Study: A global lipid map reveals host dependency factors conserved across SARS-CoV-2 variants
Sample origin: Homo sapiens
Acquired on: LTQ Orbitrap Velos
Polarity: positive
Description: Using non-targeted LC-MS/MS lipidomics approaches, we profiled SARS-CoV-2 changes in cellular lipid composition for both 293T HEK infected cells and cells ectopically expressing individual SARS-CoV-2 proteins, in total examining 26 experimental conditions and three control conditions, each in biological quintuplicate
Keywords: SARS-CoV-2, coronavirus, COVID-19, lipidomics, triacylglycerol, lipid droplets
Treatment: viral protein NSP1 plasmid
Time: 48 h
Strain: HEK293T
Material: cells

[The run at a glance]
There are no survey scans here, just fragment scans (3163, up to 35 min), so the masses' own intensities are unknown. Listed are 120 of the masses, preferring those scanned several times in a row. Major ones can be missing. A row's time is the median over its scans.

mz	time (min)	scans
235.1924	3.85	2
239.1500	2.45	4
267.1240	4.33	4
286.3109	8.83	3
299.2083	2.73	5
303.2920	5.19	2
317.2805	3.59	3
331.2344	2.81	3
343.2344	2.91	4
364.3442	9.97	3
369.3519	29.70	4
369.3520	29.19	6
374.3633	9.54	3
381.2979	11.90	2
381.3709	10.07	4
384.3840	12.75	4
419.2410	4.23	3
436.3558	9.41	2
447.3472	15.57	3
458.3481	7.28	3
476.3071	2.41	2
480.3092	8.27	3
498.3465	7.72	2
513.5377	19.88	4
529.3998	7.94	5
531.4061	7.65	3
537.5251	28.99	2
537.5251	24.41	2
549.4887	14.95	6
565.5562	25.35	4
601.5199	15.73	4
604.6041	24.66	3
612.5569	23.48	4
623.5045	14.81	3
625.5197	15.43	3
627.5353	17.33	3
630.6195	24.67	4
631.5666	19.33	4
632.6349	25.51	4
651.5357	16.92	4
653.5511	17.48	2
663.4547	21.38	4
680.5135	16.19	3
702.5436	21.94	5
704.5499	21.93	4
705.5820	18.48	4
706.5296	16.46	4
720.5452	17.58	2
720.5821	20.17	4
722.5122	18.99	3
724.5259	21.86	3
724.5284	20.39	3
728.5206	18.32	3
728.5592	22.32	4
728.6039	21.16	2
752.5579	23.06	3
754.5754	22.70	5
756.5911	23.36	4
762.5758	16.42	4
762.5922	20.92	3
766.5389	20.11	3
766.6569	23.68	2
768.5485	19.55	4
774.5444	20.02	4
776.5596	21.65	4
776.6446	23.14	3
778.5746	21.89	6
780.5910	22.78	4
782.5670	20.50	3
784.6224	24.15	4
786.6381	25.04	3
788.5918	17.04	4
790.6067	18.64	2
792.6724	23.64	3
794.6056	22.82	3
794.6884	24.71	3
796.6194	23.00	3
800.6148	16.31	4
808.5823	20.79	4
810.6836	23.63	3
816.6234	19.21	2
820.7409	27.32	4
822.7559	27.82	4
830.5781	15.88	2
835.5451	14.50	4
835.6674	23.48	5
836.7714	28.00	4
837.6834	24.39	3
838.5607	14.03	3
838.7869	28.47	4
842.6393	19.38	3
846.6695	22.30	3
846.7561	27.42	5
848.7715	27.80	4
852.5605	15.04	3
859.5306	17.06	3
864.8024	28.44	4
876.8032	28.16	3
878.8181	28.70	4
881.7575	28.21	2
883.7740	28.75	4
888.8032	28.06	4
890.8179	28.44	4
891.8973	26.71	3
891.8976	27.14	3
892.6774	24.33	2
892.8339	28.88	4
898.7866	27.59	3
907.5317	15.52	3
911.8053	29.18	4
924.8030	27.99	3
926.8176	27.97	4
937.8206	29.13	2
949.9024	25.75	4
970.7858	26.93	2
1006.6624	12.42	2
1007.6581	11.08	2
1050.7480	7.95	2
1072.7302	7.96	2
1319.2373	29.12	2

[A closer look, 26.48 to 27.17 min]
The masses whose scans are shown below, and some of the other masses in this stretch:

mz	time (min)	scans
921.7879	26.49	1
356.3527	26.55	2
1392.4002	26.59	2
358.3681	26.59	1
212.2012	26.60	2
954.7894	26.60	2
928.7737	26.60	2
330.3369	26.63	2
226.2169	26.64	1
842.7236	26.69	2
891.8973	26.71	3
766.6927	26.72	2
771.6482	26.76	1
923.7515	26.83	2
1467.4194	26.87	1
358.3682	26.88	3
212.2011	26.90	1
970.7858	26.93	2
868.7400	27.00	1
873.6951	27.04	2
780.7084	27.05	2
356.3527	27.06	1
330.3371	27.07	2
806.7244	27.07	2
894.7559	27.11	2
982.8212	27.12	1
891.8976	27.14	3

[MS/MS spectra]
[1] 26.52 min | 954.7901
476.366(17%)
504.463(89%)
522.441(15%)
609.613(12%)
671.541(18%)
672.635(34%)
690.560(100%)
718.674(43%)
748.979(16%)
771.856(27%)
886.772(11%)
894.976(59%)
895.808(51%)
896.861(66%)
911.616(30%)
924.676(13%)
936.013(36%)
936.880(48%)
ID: Ion formula probably C56H109NO8P+. Another ion of the same compound would help confirm this.

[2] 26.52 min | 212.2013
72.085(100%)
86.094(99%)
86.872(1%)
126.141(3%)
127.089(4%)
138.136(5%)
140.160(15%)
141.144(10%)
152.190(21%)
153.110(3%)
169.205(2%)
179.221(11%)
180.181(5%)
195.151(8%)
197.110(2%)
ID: Ion formula probably C13H26NO+. A better scan would help confirm this. Some main peaks are unassigned, so the spectrum may be mixed.

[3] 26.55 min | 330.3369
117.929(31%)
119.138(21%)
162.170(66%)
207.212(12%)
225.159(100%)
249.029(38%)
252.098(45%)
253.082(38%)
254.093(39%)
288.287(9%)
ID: Ion formula probably C20H44NO2+. Some main peaks are unassigned, so the spectrum may be mixed.

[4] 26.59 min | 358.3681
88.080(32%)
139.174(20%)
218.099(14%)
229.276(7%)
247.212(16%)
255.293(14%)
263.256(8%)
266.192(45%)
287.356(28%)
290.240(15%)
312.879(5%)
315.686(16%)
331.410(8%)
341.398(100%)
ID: Ion formula probably C22H48NO2+. Some main peaks are unassigned, so the spectrum may be mixed.

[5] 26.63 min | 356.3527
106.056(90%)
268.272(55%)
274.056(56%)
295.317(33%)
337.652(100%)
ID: Ion formula C22H46NO2+; adduct and structure open.

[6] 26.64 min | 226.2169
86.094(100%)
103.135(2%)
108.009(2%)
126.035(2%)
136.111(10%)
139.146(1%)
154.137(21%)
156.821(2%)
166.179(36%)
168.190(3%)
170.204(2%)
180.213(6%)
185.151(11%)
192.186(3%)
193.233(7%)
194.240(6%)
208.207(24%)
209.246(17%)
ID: Mass differences fit H2O to 208.207. Ion formula C14H28NO+; adduct and structure open. A better scan would help confirm this. Some main peaks are unassigned, so the spectrum may be mixed.

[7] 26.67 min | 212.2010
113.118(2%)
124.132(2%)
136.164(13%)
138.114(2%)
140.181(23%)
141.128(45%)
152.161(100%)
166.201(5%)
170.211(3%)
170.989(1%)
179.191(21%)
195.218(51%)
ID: Ion formula probably C13H26NO+. A better scan would help confirm this. Some main peaks are unassigned, so the spectrum may be mixed.

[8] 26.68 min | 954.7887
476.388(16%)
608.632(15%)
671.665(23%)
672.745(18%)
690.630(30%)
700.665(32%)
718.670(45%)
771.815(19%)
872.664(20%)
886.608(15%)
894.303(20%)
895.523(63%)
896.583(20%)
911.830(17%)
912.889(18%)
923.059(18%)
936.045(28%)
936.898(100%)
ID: Ion formula probably C56H109NO8P+. Another ion of the same compound would help confirm this.

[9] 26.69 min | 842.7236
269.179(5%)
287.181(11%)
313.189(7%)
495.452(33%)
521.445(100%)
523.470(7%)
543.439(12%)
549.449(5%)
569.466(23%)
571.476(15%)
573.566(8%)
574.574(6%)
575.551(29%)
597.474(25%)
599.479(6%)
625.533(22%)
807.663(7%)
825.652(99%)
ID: Ion formula C53H96NO6+; adduct and structure open.

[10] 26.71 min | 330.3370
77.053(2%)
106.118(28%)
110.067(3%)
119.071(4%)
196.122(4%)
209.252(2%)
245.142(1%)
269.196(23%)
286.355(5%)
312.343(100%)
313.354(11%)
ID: Ion formula probably C20H44NO2+. Some main peaks are unassigned, so the spectrum may be mixed.

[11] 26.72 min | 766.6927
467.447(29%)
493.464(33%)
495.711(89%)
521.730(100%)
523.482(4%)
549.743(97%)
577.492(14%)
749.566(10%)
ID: Ion formula probably C47H92NO6+. A better scan would help confirm this. Some main peaks are unassigned, so the spectrum may be mixed.

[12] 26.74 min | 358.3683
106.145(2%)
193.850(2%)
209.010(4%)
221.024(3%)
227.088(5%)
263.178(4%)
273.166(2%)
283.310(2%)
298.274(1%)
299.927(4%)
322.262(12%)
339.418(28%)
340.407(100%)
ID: Ion formula probably C22H48NO2+.

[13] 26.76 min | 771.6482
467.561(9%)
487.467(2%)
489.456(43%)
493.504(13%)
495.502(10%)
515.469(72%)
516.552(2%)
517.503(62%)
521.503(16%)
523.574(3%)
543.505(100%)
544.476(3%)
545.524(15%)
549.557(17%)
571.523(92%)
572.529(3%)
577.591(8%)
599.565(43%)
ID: Ion formula probably C47H88NaO6+. Another ion of the same compound would help confirm this.

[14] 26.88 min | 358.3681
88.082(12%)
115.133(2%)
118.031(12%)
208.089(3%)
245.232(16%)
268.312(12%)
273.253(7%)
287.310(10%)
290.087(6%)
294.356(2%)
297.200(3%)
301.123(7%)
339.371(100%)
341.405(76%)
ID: Ion formula probably C22H48NO2+. Some main peaks are unassigned, so the spectrum may be mixed.

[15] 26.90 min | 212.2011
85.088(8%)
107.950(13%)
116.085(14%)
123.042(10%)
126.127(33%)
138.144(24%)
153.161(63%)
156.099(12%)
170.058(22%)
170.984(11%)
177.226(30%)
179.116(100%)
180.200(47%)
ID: Likely formula C13H25NO ([M+H]+, ion C13H26NO+). Some main peaks are unassigned, so the spectrum may be mixed.

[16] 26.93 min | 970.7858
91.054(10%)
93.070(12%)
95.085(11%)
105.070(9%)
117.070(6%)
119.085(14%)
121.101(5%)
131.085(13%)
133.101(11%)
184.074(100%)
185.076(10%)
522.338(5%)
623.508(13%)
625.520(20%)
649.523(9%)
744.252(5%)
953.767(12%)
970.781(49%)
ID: Small ions: 133.101 C10H13+, 131.085 C10H11+, 119.085 C9H11+, 95.085 C7H11+, 93.070 C7H9+. No formula scored well. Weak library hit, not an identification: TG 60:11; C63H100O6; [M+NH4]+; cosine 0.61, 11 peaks.

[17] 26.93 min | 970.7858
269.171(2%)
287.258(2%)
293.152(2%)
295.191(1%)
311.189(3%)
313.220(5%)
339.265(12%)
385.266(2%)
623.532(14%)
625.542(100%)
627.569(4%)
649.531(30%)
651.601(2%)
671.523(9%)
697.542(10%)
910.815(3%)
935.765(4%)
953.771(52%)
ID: Ion formula probably C63H104NO6+.

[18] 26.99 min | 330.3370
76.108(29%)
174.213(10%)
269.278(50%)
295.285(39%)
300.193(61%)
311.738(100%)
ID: Ion formula probably C20H44NO2+. Some main peaks are unassigned, so the spectrum may be mixed.

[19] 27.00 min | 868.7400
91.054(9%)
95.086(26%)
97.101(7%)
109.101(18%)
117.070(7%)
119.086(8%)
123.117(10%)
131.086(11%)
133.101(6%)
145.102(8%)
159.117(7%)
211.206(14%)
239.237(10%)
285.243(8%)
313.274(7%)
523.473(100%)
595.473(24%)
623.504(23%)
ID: Fragments: 623.504 C41H67O4+, 595.473 C39H63O4+, 523.473 C33H63O4+, 95.086 C7H11+. [M+NH4]+ of TG 52:6, C55H94O6 (rule-based lipid annotation).

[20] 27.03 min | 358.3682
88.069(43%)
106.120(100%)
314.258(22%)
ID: Ion formula C22H48NO2+; adduct and structure open.

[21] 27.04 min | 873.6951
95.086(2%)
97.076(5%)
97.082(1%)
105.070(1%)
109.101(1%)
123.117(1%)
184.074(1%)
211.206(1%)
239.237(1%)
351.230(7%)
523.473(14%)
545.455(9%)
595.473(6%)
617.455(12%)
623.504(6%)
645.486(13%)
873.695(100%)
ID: Elutes with scan 19, and the two masses fit one molecule, C55H94O6, as [M+NH4]+ there and [M+Na]+ here. That would make the ion C55H94NaO6+.

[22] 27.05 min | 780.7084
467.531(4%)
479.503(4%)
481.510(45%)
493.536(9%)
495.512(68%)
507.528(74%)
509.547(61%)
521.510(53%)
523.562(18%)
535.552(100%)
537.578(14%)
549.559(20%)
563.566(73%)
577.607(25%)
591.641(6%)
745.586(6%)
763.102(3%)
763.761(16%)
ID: Ion formula C48H94NO6+; adduct and structure open. A better scan would help confirm this.

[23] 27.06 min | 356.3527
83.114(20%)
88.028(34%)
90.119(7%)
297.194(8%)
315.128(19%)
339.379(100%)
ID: Ion formula C22H46NO2+; adduct and structure open.

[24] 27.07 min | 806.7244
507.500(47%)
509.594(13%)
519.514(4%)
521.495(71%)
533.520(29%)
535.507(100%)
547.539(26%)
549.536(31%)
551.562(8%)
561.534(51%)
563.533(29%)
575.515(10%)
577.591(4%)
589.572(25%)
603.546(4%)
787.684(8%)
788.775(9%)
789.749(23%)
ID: Ion formula probably C50H96NO6+.

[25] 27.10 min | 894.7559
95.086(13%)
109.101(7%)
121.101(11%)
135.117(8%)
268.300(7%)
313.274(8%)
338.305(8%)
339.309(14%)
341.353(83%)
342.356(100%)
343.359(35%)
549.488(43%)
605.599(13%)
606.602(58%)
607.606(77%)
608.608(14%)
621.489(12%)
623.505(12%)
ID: Ion formula C57H100NO6+; adduct and structure open.

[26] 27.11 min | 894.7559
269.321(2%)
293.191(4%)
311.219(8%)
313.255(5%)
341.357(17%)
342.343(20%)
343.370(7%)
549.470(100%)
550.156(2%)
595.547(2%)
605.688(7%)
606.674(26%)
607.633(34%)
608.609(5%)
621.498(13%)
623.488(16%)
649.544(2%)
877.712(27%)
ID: Ion formula C57H100NO6+; adduct and structure open.

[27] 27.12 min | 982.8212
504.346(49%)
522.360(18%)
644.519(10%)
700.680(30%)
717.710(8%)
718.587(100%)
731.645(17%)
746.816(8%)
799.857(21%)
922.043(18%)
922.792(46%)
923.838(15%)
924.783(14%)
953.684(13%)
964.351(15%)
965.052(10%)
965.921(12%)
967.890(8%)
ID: Ion formula C58H113NO8P+; adduct and structure open. Another ion of the same compound would help confirm this.

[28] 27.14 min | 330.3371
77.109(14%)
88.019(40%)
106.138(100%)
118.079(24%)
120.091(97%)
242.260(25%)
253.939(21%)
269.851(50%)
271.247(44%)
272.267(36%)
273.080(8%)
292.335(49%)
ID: Ion formula probably C20H44NO2+. Some main peaks are unassigned, so the spectrum may be mixed.

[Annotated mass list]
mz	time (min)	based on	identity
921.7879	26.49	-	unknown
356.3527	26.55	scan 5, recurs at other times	probably C22H46NO2+ (perhaps background, or a peak's tail)
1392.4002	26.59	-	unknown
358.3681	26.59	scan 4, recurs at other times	tentatively C22H48NO2+ (the spectrum may be mixed) (perhaps background, or a peak's tail)
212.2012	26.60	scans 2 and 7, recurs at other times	tentatively C13H26NO+ (the spectrum may be mixed) (perhaps background, or a peak's tail)
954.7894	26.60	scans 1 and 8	tentatively C56H109NO8P+
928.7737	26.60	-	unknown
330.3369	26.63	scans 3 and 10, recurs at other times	tentatively C20H44NO2+ (the spectrum may be mixed) (perhaps background, or a peak's tail)
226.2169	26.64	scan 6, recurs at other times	probably C14H28NO+ (the spectrum may be mixed) (perhaps background, or a peak's tail)
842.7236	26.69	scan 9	probably C53H96NO6+
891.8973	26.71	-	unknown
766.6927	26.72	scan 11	tentatively C47H92NO6+ (the spectrum may be mixed)
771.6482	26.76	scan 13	tentatively C47H88NaO6+
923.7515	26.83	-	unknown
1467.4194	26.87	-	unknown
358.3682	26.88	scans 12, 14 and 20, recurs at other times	tentatively C22H48NO2+ (perhaps background, or a peak's tail)
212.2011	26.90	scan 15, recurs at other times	probably C13H25NO [M+H]+ (the spectrum may be mixed) (perhaps background, or a peak's tail)
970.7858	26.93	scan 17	tentatively C63H104NO6+
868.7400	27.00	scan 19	TG 52:6, C55H94O6 [M+NH4]+
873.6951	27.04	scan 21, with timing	probably [M+Na]+ of the molecule that gives 868.7400 (TG 52:6)
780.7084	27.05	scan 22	probably C48H94NO6+
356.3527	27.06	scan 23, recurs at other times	probably C22H46NO2+ (perhaps background, or a peak's tail)
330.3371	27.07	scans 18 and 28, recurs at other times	tentatively C20H44NO2+ (the spectrum may be mixed) (perhaps background, or a peak's tail)
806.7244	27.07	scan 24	tentatively C50H96NO6+
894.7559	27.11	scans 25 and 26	probably C57H100NO6+
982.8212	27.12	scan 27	probably C58H113NO8P+
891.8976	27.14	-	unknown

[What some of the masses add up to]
- At 27.00 min, 2 masses probably come from one molecule, TG 52:6 (C55H94O6): 868.7400 [M+NH4]+ and 873.6951 [M+Na]+.